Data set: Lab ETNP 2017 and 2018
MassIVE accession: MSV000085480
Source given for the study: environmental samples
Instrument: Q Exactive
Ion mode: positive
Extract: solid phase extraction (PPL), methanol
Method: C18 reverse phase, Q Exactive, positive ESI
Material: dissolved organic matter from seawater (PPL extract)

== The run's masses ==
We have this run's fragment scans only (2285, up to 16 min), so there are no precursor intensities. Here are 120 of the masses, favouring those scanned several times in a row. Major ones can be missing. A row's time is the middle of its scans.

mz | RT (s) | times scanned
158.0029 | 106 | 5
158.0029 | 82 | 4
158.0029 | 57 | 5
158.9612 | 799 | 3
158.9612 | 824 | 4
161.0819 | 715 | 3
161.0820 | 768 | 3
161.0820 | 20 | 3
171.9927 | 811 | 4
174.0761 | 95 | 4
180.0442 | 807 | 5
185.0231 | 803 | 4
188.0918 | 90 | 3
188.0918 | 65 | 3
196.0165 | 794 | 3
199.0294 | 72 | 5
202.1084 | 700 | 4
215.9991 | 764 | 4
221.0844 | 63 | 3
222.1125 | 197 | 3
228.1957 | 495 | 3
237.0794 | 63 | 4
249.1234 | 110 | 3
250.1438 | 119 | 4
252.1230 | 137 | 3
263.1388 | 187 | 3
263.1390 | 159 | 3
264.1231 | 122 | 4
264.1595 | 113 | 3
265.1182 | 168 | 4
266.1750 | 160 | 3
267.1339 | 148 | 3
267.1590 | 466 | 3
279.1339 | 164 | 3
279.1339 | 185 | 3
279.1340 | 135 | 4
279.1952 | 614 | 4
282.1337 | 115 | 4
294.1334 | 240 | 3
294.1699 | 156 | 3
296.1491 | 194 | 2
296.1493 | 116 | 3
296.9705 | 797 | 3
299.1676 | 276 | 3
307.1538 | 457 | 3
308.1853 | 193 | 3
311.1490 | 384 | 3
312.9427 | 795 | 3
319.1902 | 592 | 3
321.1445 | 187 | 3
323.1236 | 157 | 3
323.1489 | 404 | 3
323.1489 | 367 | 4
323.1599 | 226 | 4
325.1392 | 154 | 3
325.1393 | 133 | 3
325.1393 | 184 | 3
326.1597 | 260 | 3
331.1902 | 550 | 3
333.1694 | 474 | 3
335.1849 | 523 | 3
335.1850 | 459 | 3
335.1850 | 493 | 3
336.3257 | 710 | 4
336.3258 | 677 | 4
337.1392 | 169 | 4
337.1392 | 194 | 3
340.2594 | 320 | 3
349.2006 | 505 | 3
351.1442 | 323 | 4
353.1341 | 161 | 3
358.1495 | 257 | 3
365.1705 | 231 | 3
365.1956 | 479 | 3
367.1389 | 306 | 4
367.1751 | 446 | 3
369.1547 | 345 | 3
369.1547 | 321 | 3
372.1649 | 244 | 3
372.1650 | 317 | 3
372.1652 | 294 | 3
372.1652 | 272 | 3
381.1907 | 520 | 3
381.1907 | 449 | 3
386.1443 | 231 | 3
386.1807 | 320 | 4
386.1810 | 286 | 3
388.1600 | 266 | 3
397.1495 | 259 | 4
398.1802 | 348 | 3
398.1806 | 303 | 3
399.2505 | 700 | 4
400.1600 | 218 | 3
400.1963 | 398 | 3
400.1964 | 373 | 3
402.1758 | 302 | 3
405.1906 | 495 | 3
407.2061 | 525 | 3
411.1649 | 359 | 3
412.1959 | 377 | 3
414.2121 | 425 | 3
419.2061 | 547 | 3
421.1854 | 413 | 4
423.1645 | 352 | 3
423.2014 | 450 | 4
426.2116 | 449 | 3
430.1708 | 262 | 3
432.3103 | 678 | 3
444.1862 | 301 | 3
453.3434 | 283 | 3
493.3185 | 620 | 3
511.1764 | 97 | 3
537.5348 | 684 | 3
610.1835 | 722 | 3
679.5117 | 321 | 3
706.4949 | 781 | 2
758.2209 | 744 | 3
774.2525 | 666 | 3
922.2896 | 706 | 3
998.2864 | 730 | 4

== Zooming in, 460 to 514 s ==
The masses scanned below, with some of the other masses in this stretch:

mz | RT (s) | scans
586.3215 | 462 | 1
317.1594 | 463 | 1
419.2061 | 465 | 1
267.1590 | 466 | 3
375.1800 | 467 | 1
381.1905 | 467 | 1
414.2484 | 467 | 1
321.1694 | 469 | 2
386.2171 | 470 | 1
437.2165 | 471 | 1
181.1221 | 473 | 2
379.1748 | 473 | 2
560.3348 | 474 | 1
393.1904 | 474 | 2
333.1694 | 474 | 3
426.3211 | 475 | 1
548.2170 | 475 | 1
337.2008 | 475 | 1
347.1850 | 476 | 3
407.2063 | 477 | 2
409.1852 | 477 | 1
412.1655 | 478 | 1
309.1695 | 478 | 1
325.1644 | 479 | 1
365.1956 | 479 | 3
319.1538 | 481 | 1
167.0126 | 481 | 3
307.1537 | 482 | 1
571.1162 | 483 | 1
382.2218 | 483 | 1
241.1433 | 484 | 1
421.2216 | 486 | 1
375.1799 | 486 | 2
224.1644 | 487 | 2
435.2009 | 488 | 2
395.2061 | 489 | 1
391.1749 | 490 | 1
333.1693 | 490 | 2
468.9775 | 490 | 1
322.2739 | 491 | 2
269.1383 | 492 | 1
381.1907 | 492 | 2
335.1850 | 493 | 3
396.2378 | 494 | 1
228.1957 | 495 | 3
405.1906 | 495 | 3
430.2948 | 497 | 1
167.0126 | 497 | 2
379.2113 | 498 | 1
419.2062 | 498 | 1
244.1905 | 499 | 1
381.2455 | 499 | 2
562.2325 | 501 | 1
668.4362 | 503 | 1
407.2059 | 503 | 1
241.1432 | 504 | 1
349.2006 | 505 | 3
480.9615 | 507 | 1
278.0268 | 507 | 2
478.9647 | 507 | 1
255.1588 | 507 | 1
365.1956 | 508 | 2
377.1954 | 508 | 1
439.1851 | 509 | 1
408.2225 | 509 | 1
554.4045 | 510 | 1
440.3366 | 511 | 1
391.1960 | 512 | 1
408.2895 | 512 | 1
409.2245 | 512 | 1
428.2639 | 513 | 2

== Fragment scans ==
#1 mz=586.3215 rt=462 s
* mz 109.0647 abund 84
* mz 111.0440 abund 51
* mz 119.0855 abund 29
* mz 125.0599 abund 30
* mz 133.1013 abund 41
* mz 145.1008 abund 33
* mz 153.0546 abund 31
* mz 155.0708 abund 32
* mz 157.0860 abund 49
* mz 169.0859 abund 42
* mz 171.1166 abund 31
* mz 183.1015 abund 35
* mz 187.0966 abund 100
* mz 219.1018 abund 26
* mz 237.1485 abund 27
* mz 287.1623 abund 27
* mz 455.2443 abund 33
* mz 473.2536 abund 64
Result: Composition C29H48NO11+; not identified further. Confidence 0.99.
Assigned peaks:
- 109.0647: C7H9O+
- 111.0440: C6H7O2+
- 119.0855: C9H11+
- 125.0599: C7H9O2+
- 133.1013: C10H13+
- 145.1008: C11H13+
- 153.0546: C8H9O3+
- 155.0708: C8H11O3+
- 157.0860: C8H13O3+
- 169.0859: C9H13O3+
- 171.1166: C13H15+
- 183.1015: C10H15O3+
- 187.0966: C9H15O4+
- 219.1018: C13H15O3+
- 237.1485: C14H21O3+
- 473.2536: C27H37O7+

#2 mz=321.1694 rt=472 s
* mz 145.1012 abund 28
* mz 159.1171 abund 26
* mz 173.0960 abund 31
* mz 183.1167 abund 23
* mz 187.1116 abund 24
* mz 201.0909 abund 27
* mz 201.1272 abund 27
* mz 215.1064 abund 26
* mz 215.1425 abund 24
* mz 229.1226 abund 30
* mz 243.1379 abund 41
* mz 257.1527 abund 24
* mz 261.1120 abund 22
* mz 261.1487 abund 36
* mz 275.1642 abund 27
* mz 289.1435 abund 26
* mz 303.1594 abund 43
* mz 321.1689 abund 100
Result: Ion C18H25O5+, likely [M+H]+ of C18H24O5; structure open. Confidence 0.85.
Assigned peaks:
- 145.1012: C11H13+
- 159.1171: C12H15+
- 173.0960: C12H13O+
- 183.1167: C14H15+
- 187.1116: C13H15O+
- 201.0909: C13H13O2+
- 201.1272: C14H17O+
- 215.1064: C14H15O2+
- 215.1425: C15H19O+
- 229.1226: C15H17O2+
- 243.1379: C16H19O2+
- 257.1527: C17H21O2+
- 261.1120: C15H17O4+
- 261.1487: C16H21O3+
- 275.1642: C17H23O3+
- 289.1435: C17H21O4+
- 303.1594: C18H23O4+
- 321.1689: precursor

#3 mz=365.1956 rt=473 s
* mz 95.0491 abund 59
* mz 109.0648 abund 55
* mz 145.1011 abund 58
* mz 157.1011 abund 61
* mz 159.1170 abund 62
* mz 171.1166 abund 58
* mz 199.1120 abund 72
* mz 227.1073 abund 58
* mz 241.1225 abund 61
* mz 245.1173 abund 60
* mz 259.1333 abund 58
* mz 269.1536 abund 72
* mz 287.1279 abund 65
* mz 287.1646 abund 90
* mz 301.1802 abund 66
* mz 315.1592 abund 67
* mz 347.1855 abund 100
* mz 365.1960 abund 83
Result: Ion C20H29O6+, likely [M+H]+ of C20H28O6; structure open. Confidence 0.87.
Assigned peaks:
- 95.0491: C6H7O+
- 109.0648: C7H9O+
- 145.1011: C11H13+
- 157.1011: C12H13+
- 159.1170: C12H15+
- 171.1166: C13H15+
- 199.1120: C14H15O+
- 245.1173: C15H17O3+
- 259.1333: C16H19O3+
- 269.1536: C18H21O2+
- 287.1279: C17H19O4+
- 287.1646: C18H23O3+
- 301.1802: C19H25O3+
- 315.1592: C19H23O4+
- 347.1855: C20H27O5+
- 365.1960: precursor

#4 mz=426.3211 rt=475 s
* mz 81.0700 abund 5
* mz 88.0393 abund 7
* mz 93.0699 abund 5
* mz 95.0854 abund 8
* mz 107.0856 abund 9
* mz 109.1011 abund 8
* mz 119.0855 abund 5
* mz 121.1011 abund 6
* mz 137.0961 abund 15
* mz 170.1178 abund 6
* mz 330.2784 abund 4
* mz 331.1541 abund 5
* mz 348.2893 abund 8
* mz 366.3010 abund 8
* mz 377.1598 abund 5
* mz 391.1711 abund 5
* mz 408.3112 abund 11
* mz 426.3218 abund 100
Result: Composition C24H44NO5+; not identified further. Confidence 1.00.
Assigned peaks:
- 81.0700: C6H9+
- 88.0393: C3H6NO2+
- 93.0699: C7H9+
- 95.0854: C7H11+
- 107.0856: C8H11+
- 109.1011: C8H13+
- 119.0855: C9H11+
- 121.1011: C9H13+
- 137.0961: C9H13O+
- 170.1178: C9H16NO2+
- 330.2784: C22H36NO+
- 348.2893: C22H38NO2+
- 366.3010: C22H40NO3+
- 408.3112: C24H42NO4+
- 426.3218: precursor

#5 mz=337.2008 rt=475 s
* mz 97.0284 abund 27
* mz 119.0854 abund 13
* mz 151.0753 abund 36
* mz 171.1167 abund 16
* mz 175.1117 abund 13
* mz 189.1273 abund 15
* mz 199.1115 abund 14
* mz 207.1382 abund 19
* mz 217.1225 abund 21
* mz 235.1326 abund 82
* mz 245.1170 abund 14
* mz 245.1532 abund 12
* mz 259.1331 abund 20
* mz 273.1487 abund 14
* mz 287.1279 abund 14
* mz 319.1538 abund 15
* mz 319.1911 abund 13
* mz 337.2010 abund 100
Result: Composition C19H29O5+; not identified further. Confidence 0.99.
Assigned peaks:
- 97.0284: C5H5O2+
- 119.0854: C9H11+
- 151.0753: C9H11O2+
- 171.1167: C13H15+
- 175.1117: C12H15O+
- 189.1273: C13H17O+
- 207.1382: C13H19O2+
- 217.1225: C14H17O2+
- 235.1326: C14H19O3+
- 245.1532: C16H21O2+
- 259.1331: C16H19O3+
- 273.1487: C17H21O3+
- 319.1911: C19H27O4+
- 337.2010: precursor

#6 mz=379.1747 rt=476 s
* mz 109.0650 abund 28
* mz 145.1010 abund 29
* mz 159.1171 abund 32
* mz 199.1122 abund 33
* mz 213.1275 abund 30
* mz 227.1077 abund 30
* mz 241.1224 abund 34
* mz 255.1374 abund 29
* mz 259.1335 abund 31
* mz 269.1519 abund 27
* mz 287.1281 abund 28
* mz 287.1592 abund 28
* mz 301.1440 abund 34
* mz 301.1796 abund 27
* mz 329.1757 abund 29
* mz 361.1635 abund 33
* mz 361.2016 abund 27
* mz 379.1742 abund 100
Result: Ion C20H27O7+, likely [M+H]+ of C20H26O7; structure open. Confidence 0.90.
Assigned peaks:
- 109.0650: C7H9O+
- 145.1010: C11H13+
- 159.1171: C12H15+
- 199.1122: C14H15O+
- 213.1275: C15H17O+
- 241.1224: C16H17O2+
- 255.1374: C17H19O2+
- 259.1335: C16H19O3+
- 287.1281: C17H19O4+
- 301.1440: C18H21O4+
- 301.1796: C19H25O3+
- 361.1635: C20H25O6+
- 379.1742: precursor

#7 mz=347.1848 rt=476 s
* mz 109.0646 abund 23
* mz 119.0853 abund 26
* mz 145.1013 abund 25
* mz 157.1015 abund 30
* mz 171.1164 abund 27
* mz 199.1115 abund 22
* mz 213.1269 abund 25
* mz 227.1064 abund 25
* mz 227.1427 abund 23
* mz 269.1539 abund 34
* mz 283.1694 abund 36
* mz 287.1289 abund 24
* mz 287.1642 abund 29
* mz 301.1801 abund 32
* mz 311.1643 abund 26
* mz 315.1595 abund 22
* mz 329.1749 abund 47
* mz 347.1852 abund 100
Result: Composition C20H27O5+; not identified further. Confidence 1.00.
Assigned peaks:
- 109.0646: C7H9O+
- 119.0853: C9H11+
- 145.1013: C11H13+
- 157.1015: C12H13+
- 171.1164: C13H15+
- 199.1115: C14H15O+
- 213.1269: C15H17O+
- 227.1064: C15H15O2+
- 227.1427: C16H19O+
- 269.1539: C18H21O2+
- 283.1694: C19H23O2+
- 287.1642: C18H23O3+
- 301.1801: C19H25O3+
- 311.1643: C20H23O3+
- 315.1595: C19H23O4+
- 329.1749: C20H25O4+
- 347.1852: precursor

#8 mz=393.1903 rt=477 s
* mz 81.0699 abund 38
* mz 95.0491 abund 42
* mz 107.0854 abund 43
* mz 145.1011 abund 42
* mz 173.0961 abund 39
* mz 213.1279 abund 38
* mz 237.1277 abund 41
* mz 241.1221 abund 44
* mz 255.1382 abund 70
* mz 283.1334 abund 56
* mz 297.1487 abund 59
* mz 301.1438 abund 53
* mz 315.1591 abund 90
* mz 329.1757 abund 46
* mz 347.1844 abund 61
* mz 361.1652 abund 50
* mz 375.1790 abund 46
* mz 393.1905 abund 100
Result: Ion C21H29O7+, likely [M+H]+ of C21H28O7; structure open. Confidence 0.74.
Assigned peaks:
- 81.0699: C6H9+
- 95.0491: C6H7O+
- 107.0854: C8H11+
- 145.1011: C11H13+
- 173.0961: C12H13O+
- 213.1279: C15H17O+
- 241.1221: C16H17O2+
- 255.1382: C17H19O2+
- 283.1334: C18H19O3+
- 297.1487: C19H21O3+
- 301.1438: C18H21O4+
- 315.1591: C19H23O4+
- 329.1757: C20H25O4+
- 347.1844: C20H27O5+
- 361.1652: C20H25O6+
- 393.1905: precursor

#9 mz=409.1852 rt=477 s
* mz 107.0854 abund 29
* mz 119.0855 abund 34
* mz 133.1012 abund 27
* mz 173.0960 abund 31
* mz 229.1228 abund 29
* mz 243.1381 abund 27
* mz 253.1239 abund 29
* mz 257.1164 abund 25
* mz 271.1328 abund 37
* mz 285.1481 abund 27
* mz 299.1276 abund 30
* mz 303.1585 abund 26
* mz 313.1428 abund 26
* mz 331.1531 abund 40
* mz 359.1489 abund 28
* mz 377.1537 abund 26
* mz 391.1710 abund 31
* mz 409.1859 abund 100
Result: Composition C21H29O8+; not identified further. Confidence 1.00.
Assigned peaks:
- 107.0854: C8H11+
- 119.0855: C9H11+
- 133.1012: C10H13+
- 173.0960: C12H13O+
- 229.1228: C15H17O2+
- 243.1381: C16H19O2+
- 257.1164: C16H17O3+
- 271.1328: C17H19O3+
- 285.1481: C18H21O3+
- 299.1276: C18H19O4+
- 303.1585: C18H23O4+
- 313.1428: C19H21O4+
- 331.1531: C19H23O5+
- 359.1489: C20H23O6+
- 409.1859: precursor

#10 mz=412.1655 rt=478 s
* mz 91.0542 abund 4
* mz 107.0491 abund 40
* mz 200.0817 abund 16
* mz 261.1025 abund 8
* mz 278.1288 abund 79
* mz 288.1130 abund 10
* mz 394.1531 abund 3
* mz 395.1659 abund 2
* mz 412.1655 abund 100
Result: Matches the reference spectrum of Coelenteramide. Formula C25H21N3O3, ion [M+H]+, structure OC(Cc1ccc(O)cc1)=Nc1ncc(-c2ccc(O)cc2)nc1Cc1ccccc1.
Assigned peaks:
- 91.0542: C7H7+ benzyl/tropylium
- 107.0491: C7H7O+ hydroxybenzyl
- 200.0817: C11H10N3O+
- 261.1025: C17H13N2O+ (*c1ncc(-c2ccc(O)cc2)nc1Cc1ccccc1)
- 278.1288: C17H16N3O+
- 288.1130: C18H14N3O+
- 412.1655: precursor

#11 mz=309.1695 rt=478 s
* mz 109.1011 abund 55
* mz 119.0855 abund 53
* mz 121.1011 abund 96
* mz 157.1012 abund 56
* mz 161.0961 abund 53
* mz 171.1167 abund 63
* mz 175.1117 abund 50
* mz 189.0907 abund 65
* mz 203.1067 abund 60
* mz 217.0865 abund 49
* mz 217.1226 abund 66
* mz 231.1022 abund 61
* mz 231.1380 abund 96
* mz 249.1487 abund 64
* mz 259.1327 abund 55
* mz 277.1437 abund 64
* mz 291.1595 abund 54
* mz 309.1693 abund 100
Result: Composition C17H25O5+; not identified further. Confidence 1.00.
Assigned peaks:
- 109.1011: C8H13+
- 119.0855: C9H11+
- 121.1011: C9H13+
- 157.1012: C12H13+
- 161.0961: C11H13O+
- 171.1167: C13H15+
- 175.1117: C12H15O+
- 189.0907: C12H13O2+
- 203.1067: C13H15O2+
- 217.1226: C14H17O2+
- 231.1022: C14H15O3+
- 231.1380: C15H19O2+
- 249.1487: C15H21O3+
- 259.1327: C16H19O3+
- 277.1437: C16H21O4+
- 291.1595: C17H23O4+
- 309.1693: precursor

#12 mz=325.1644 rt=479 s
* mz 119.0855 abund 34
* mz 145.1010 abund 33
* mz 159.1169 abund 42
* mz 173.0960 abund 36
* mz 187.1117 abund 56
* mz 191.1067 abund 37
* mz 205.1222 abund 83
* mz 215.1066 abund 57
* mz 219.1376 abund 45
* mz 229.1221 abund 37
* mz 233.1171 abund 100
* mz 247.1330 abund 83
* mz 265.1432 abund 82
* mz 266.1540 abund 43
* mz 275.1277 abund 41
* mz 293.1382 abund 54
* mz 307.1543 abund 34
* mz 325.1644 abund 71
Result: Ion C17H25O6+, likely [M+H]+ of C17H24O6; structure open. Confidence 0.85.
Assigned peaks:
- 119.0855: C9H11+
- 145.1010: C11H13+
- 159.1169: C12H15+
- 173.0960: C12H13O+
- 187.1117: C13H15O+
- 191.1067: C12H15O2+
- 205.1222: C13H17O2+
- 215.1066: C14H15O2+
- 219.1376: C14H19O2+
- 229.1221: C15H17O2+
- 233.1171: C14H17O3+
- 247.1330: C15H19O3+
- 265.1432: C15H21O4+
- 275.1277: C16H19O4+
- 293.1382: C16H21O5+
- 307.1543: C17H23O5+
- 325.1644: precursor

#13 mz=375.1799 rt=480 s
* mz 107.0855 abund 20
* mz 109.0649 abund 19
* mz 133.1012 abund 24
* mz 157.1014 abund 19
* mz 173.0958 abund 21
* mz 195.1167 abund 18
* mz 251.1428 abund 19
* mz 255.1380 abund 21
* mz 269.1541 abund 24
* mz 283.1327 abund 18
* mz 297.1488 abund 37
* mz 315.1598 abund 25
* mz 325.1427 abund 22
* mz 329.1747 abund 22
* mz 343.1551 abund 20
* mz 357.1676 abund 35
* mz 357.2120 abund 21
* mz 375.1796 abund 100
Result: Ion C21H27O6+, likely [M+H]+ of C21H26O6; structure open. Confidence 0.81.
Assigned peaks:
- 107.0855: C8H11+
- 109.0649: C7H9O+
- 133.1012: C10H13+
- 157.1014: C12H13+
- 173.0958: C12H13O+
- 195.1167: C15H15+
- 251.1428: C18H19O+
- 255.1380: C17H19O2+
- 269.1541: C18H21O2+
- 283.1327: C18H19O3+
- 297.1488: C19H21O3+
- 315.1598: C19H23O4+
- 325.1427: C20H21O4+
- 329.1747: C20H25O4+
- 375.1796: precursor

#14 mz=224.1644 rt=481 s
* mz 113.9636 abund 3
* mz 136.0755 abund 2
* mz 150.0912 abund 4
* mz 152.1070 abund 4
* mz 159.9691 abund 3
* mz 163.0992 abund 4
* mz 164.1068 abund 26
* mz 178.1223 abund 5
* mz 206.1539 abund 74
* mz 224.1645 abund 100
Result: Ion C13H22NO2+, likely [M+H]+ of C13H21NO2; structure open. Confidence 0.87.
Assigned peaks:
- 150.0912: C9H12NO+
- 152.1070: C9H14NO+
- 164.1068: C10H14NO+
- 178.1223: C11H16NO+
- 206.1539: C13H20NO+
- 224.1645: precursor

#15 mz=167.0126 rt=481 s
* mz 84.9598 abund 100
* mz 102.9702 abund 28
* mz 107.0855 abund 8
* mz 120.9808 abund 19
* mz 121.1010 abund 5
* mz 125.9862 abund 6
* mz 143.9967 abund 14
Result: Reads as inorganic or metal-containing ion. Confidence 0.80.

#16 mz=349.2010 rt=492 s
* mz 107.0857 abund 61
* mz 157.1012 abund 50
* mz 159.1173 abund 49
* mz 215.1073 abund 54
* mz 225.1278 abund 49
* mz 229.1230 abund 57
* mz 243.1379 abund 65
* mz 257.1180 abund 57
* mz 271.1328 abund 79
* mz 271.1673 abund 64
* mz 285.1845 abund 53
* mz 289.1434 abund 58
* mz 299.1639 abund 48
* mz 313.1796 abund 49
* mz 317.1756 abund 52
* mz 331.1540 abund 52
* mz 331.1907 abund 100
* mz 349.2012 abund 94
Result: Ion C20H29O5+, likely [M+H]+ of C20H28O5; structure open. Confidence 0.83.
Assigned peaks:
- 107.0857: C8H11+
- 157.1012: C12H13+
- 159.1173: C12H15+
- 215.1073: C14H15O2+
- 229.1230: C15H17O2+
- 243.1379: C16H19O2+
- 271.1328: C17H19O3+
- 285.1845: C19H25O2+
- 289.1434: C17H21O4+
- 299.1639: C19H23O3+
- 313.1796: C20H25O3+
- 317.1756: C19H25O4+
- 331.1907: C20H27O4+
- 349.2012: precursor

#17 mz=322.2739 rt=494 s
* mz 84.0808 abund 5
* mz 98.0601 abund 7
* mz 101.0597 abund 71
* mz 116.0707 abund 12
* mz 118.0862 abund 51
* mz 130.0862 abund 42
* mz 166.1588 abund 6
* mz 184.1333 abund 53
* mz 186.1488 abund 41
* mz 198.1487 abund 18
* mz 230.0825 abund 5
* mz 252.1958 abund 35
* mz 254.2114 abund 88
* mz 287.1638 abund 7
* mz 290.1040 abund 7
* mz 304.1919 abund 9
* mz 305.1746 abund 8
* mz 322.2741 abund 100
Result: Ion C20H36NO2+, likely [M+H]+ of C20H35NO2; structure open. Confidence 0.88.
Assigned peaks:
- 84.0808: C5H10N+
- 98.0601: C5H8NO+
- 101.0597: C5H9O2+
- 116.0707: C5H10NO2+
- 118.0862: C5H12NO2+
- 130.0862: C6H12NO2+
- 166.1588: C11H20N+
- 184.1333: C10H18NO2+
- 186.1488: C10H20NO2+
- 198.1487: C11H20NO2+
- 252.1958: C15H26NO2+
- 254.2114: C15H28NO2+
- 322.2741: precursor

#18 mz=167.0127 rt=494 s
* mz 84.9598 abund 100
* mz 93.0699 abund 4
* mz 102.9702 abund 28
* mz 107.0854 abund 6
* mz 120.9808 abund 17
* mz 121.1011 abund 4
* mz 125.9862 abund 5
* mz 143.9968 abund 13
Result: Reads as inorganic or metal-containing ion. Confidence 0.80.

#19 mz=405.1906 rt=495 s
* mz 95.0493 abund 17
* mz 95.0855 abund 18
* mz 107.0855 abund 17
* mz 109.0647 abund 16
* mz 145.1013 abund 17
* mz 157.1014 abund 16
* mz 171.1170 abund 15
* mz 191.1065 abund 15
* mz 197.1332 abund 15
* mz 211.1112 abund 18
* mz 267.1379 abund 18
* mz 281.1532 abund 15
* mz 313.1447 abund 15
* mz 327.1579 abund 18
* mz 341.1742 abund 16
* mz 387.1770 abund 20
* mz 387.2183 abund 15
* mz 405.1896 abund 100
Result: Ion C22H29O7+, likely [M+H]+ of C22H28O7; structure open. Confidence 0.71.
Assigned peaks:
- 95.0493: C6H7O+
- 95.0855: C7H11+
- 107.0855: C8H11+
- 109.0647: C7H9O+
- 145.1013: C11H13+
- 157.1014: C12H13+
- 171.1170: C13H15+
- 191.1065: C12H15O2+
- 197.1332: C15H17+
- 211.1112: C15H15O+
- 267.1379: C18H19O2+
- 281.1532: C19H21O2+
- 341.1742: C21H25O4+
- 405.1896: precursor

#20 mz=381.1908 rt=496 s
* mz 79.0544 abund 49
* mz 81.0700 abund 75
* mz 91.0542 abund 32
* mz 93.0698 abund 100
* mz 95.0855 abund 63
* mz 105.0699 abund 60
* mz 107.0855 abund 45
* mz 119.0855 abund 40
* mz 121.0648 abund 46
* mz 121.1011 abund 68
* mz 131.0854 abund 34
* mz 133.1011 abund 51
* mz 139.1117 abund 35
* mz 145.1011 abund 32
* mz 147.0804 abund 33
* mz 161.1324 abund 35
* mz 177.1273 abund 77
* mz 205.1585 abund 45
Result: Ion formula probably C20H29O7+. Confidence 0.78.
Assigned peaks:
- 79.0544: C6H7+
- 81.0700: C6H9+
- 91.0542: C7H7+
- 93.0698: C7H9+
- 95.0855: C7H11+
- 105.0699: C8H9+
- 107.0855: C8H11+
- 119.0855: C9H11+
- 121.0648: C8H9O+
- 121.1011: C9H13+
- 131.0854: C10H11+
- 133.1011: C10H13+
- 139.1117: C9H15O+
- 145.1011: C11H13+
- 147.0804: C10H11O+
- 161.1324: C12H17+
- 177.1273: C12H17O+
- 205.1585: C14H21O+

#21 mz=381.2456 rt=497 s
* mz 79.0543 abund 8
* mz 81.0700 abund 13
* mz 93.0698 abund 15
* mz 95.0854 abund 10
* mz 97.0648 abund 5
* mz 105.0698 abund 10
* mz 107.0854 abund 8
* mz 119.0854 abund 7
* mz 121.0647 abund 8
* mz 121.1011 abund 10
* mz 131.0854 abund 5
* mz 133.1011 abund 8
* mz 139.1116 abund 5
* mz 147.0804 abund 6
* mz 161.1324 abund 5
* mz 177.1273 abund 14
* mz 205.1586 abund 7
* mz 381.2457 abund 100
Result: Ranked ion formulas (unconfirmed): C22H37O3S+, score 0.56. If C22H37O3S+: peaks explained: 205.1586 C14H21O+, 177.1273 C12H17O+, 161.1324 C12H17+, 147.0804 C10H11O+, 139.1116 C9H15O+, 133.1011 C10H13+, 131.0854 C10H11+, 121.1011 C9H13+, 121.0647 C8H9O+, 119.0854 C9H11+, 107.0854 C8H11+, 105.0698 C8H9+, 97.0648 C6H9O+, 95.0854 C7H11+, 93.0698 C7H9+, 81.0700 C6H9+, 79.0543 C6H7+. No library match.

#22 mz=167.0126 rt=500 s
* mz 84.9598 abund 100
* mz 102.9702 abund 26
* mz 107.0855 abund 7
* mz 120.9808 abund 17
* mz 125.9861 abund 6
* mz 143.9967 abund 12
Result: Reads as inorganic or metal-containing ion. Confidence 0.80.

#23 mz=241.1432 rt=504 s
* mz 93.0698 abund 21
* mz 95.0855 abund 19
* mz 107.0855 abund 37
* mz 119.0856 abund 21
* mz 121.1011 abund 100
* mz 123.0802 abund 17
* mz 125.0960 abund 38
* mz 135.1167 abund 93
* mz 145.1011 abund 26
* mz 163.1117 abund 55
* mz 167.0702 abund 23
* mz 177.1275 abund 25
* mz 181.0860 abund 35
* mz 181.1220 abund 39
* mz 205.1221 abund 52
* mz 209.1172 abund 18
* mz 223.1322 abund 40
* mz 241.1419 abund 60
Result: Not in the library, but it fragments like 3-Butylidene-6,7-dihydroxy-4,5,6,7-tetrahydro-2-benzofuran-1(3H)-one (CCC=Cc1oc(O)c2c1CCC(O)C2O) offset by +16.0313 = +CH4. Ion C13H21O4+, neutral C13H20O4. The link is tentative.
Assigned peaks:
- 93.0698: C7H9+
- 95.0855: C7H11+
- 107.0855: C8H11+
- 119.0856: C9H11+
- 121.1011: C9H13+
- 123.0802: C8H11O+
- 125.0960: C8H13O+
- 135.1167: C10H15+
- 145.1011: C11H13+
- 163.1117: C11H15O+
- 177.1275: C12H17O+
- 181.0860: C10H13O3+
- 181.1220: C11H17O2+
- 205.1221: C13H17O2+
- 223.1322: C13H19O3+
- 241.1419: precursor

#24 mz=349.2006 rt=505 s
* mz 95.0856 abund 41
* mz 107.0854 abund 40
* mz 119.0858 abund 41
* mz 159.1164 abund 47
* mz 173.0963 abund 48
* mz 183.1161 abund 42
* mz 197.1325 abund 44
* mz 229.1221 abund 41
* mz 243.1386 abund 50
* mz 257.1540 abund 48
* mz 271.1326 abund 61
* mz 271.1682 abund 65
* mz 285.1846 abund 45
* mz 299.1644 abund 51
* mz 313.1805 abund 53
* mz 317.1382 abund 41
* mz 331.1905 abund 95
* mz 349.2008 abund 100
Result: Ion C20H29O5+, likely [M+H]+ of C20H28O5; structure open. Confidence 0.85.
Assigned peaks:
- 95.0856: C7H11+
- 107.0854: C8H11+
- 119.0858: C9H11+
- 159.1164: C12H15+
- 173.0963: C12H13O+
- 183.1161: C14H15+
- 197.1325: C15H17+
- 229.1221: C15H17O2+
- 243.1386: C16H19O2+
- 257.1540: C17H21O2+
- 271.1326: C17H19O3+
- 271.1682: C18H23O2+
- 285.1846: C19H25O2+
- 299.1644: C19H23O3+
- 313.1805: C20H25O3+
- 331.1905: C20H27O4+
- 349.2008: precursor

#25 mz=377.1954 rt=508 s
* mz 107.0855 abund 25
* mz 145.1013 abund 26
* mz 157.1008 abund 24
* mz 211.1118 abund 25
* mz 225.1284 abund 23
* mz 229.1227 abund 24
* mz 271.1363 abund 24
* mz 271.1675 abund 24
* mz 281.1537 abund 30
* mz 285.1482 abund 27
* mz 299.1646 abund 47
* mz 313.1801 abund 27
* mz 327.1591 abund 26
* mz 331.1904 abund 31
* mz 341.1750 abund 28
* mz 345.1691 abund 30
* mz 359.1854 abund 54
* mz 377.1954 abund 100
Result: Composition C21H29O6+; not identified further. Confidence 1.00.
Assigned peaks:
- 107.0855: C8H11+
- 145.1013: C11H13+
- 157.1008: C12H13+
- 211.1118: C15H15O+
- 229.1227: C15H17O2+
- 281.1537: C19H21O2+
- 285.1482: C18H21O3+
- 299.1646: C19H23O3+
- 313.1801: C20H25O3+
- 327.1591: C20H23O4+
- 331.1904: C20H27O4+
- 341.1750: C21H25O4+
- 345.1691: C20H25O5+
- 359.1854: C21H27O5+
- 377.1954: precursor

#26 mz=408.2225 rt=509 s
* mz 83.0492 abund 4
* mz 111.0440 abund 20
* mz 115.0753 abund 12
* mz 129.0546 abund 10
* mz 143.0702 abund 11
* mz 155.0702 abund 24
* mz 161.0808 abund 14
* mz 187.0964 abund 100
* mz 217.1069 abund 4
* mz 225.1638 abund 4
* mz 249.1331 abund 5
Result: Ion C18H34NO9+, likely [M+NH4]+ of C18H30O9; structure open. Confidence 0.99.
Possible structures for C18H30O9 [M+NH4]+ (probability):
- COC(=O)CCCCC(=O)OCCOCCOC(=O)CCCCC(=O)OC (in silico), p=16%
- CCCC(C(=O)OC)C(=O)OCCOCCOC(=O)C(CCC)C(=O)OC, p=5%
- COC(=O)C(C(=O)OCCOCCOC(=O)C(C(=O)OC)C(C)C)C(C)C, p=5%
- other, p=74%
Assigned peaks:
- 111.0440: C6H7O2+
- 115.0753: C6H11O2+
- 129.0546: C6H9O3+
- 143.0702: C7H11O3+
- 155.0702: C8H11O3+
- 161.0808: C7H13O4+
- 187.0964: C9H15O4+
- 217.1069: C10H17O5+
- 249.1331: C11H21O6+

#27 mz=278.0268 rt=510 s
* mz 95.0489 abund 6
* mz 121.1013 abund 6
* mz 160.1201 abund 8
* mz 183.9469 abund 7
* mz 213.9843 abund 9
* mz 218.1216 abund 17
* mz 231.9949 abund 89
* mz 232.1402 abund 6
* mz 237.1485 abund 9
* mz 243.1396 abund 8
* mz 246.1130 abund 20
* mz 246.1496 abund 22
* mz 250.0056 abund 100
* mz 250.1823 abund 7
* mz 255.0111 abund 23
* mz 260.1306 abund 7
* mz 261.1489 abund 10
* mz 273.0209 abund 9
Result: Small ions: 95.0489 C6H7O+. No confident formula. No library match.

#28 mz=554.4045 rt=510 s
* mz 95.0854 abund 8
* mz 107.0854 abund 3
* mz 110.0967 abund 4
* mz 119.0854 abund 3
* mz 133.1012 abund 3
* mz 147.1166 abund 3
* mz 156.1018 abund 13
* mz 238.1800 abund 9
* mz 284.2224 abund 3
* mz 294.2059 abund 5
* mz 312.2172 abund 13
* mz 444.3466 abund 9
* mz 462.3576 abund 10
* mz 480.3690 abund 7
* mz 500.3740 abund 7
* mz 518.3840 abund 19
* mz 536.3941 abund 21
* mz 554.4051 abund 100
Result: Ion C31H56NO7+, likely [M+H]+ of C31H55NO7; structure open. Confidence 0.89.
Assigned peaks:
- 95.0854: C7H11+
- 107.0854: C8H11+
- 110.0967: C7H12N+
- 119.0854: C9H11+
- 133.1012: C10H13+
- 147.1166: C11H15+
- 156.1018: C8H14NO2+
- 238.1800: C14H24NO2+
- 284.2224: C16H30NO3+
- 294.2059: C17H28NO3+
- 312.2172: C17H30NO4+
- 444.3466: C28H46NO3+
- 462.3576: C28H48NO4+
- 480.3690: C28H50NO5+
- 500.3740: C31H50NO4+
- 518.3840: C31H52NO5+
- 536.3941: C31H54NO6+
- 554.4051: precursor

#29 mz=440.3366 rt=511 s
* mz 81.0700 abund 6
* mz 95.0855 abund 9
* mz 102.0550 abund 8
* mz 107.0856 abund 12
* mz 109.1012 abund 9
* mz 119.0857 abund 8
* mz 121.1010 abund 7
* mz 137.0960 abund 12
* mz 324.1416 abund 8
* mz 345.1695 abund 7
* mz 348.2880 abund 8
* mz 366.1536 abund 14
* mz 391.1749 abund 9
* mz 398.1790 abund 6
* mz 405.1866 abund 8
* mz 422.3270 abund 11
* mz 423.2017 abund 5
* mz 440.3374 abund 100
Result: Ion formula probably C25H46NO5+. Confidence 0.52.
Assigned peaks:
- 81.0700: C6H9+
- 95.0855: C7H11+
- 102.0550: C4H8NO2+
- 107.0856: C8H11+
- 109.1012: C8H13+
- 119.0857: C9H11+
- 121.1010: C9H13+
- 137.0960: C9H13O+
- 422.3270: C25H44NO4+
- 440.3374: precursor

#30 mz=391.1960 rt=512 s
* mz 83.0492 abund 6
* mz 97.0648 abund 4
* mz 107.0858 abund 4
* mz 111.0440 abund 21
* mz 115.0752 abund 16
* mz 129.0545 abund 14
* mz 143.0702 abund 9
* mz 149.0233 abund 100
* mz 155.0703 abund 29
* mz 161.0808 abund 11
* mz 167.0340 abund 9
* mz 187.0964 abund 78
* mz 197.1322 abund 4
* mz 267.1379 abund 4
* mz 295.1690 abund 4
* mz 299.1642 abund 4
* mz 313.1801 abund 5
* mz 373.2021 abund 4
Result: Appears at about the same time as scan 26, and the two masses fit one molecule, C18H30O9, as [M+NH4]+ there and [M+H]+ here. The ion is then C18H31O9+.
Possible structures for C18H30O9 [M+H]+ (probability):
- COC(=O)CCCCC(=O)OCCOCCOC(=O)CCCCC(=O)OC (in silico), p=16%
- CCCC(C(=O)OC)C(=O)OCCOCCOC(=O)C(CCC)C(=O)OC, p=8%
- COC(=O)C(C(=O)OCCOCCOC(=O)C(C(=O)OC)C(C)C)C(C)C, p=5%
- CCC(C)(C(=O)OC)C(=O)OCCOCCOC(=O)C(C)(CC)C(=O)OC, p=4%
- other, p=67%
Assigned peaks:
- 83.0492: C5H7O+
- 97.0648: C6H9O+
- 107.0858: C8H11+
- 111.0440: C6H7O2+
- 115.0752: C6H11O2+
- 129.0545: C6H9O3+
- 143.0702: C7H11O3+
- 149.0233: C8H5O3+
- 155.0703: C8H11O3+
- 161.0808: C7H13O4+
- 167.0340: C8H7O4+
- 187.0964: C9H15O4+

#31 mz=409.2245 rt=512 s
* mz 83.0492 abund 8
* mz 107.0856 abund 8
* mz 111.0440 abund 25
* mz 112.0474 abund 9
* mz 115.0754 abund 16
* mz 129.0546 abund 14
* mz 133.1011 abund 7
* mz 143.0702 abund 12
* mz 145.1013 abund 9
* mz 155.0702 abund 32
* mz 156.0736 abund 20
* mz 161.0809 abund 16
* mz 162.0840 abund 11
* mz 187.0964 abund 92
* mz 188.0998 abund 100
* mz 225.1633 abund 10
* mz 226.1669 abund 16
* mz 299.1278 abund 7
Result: Small ions: 161.0809 C7H13O4+, 155.0702 C8H11O3+, 145.1013 C11H13+, 143.0702 C7H11O3+, 133.1011 C10H13+, 129.0546 C6H9O3+, 115.0754 C6H11O2+, 111.0440 C6H7O2+, 107.0856 C8H11+, 83.0492 C5H7O+. No confident formula. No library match.

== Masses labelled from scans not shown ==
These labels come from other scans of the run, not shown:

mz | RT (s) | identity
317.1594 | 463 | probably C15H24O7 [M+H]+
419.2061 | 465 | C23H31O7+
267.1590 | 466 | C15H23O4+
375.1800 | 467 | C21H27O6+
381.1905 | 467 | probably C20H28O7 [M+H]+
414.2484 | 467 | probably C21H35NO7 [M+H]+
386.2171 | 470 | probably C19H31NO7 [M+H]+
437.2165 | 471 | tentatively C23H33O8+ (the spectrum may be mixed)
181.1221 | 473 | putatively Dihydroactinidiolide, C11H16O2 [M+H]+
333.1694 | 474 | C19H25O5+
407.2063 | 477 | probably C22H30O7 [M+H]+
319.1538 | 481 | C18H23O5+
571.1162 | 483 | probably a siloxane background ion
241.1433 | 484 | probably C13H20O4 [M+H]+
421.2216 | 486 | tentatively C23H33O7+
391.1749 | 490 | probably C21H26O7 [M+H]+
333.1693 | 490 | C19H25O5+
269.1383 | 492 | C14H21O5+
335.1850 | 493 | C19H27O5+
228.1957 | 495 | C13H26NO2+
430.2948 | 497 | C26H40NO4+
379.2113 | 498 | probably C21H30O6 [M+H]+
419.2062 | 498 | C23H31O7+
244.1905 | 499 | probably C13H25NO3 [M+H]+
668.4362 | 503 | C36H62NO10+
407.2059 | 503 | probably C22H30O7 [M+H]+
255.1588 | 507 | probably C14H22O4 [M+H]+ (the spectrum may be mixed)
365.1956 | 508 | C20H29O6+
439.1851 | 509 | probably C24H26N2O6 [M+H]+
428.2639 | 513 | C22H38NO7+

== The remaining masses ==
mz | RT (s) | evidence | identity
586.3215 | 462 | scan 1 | C29H48NO11+
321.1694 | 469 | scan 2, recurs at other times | probably C18H24O5 [M+H]+ (perhaps background, or a peak's tail)
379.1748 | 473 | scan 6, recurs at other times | probably C20H26O7 [M+H]+ (perhaps background, or a peak's tail)
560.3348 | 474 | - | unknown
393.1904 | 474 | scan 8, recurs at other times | probably C21H28O7 [M+H]+ (perhaps background, or a peak's tail)
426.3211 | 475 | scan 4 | C24H44NO5+
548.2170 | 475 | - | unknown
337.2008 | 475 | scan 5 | C19H29O5+
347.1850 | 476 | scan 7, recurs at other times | C20H27O5+ (perhaps background, or a peak's tail)
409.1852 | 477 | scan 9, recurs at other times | C21H29O8+ (perhaps background, or a peak's tail)
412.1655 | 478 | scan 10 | putatively Coelenteramide, C25H21N3O3 [M+H]+
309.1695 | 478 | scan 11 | C17H25O5+
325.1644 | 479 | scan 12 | probably C17H24O6 [M+H]+
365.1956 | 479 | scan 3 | probably C20H28O6 [M+H]+
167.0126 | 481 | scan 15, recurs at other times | probably an inorganic or metal-containing ion (perhaps background, or a peak's tail)
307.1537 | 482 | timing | probably [M+H-H2O]+ of the molecule that gives 325.1644 (C17H24O6)
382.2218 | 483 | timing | probably [M+NH4]+ of the molecule that gives 365.1956 (C20H28O6)
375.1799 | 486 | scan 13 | probably C21H26O6 [M+H]+
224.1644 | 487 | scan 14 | probably C13H21NO2 [M+H]+
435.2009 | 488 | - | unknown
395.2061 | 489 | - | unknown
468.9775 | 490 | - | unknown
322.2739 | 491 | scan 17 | probably C20H35NO2 [M+H]+
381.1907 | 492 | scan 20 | tentatively C20H29O7+
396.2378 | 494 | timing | probably [M+NH4]+ of the molecule that gives 379.2113 (C21H30O6)
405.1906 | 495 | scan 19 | probably C22H28O7 [M+H]+
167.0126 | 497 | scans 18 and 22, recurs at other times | probably an inorganic or metal-containing ion (perhaps background, or a peak's tail)
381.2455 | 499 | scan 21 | unknown
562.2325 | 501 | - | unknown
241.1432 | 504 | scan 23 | C13H21O4+
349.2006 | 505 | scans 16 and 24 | probably C20H28O5 [M+H]+
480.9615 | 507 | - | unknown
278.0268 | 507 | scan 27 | unknown
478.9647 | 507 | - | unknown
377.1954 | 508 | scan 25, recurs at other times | C21H29O6+ (perhaps background, or a peak's tail)
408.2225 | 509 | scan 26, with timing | probably [M+NH4]+ of the molecule that gives 391.1960 (C18H30O9)
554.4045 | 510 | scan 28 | probably C31H55NO7 [M+H]+
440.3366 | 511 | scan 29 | tentatively C25H46NO5+
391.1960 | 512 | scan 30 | probably C18H30O9 [M+H]+
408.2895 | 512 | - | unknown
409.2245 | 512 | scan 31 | unknown

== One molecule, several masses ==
- At 479 s, 2 masses probably come from one molecule, C17H24O6: 325.1644 [M+H]+ and 307.1537 [M+H-H2O]+.
- At 479 s, 2 masses probably come from one molecule, C20H28O6: 365.1956 [M+H]+ and 382.2218 [M+NH4]+.
- At 498 s, 2 masses probably come from one molecule, C21H30O6: 379.2113 [M+H]+ and 396.2378 [M+NH4]+.
- At 512 s, 2 masses probably come from one molecule, C18H30O9: 391.1960 [M+H]+ and 408.2225 [M+NH4]+.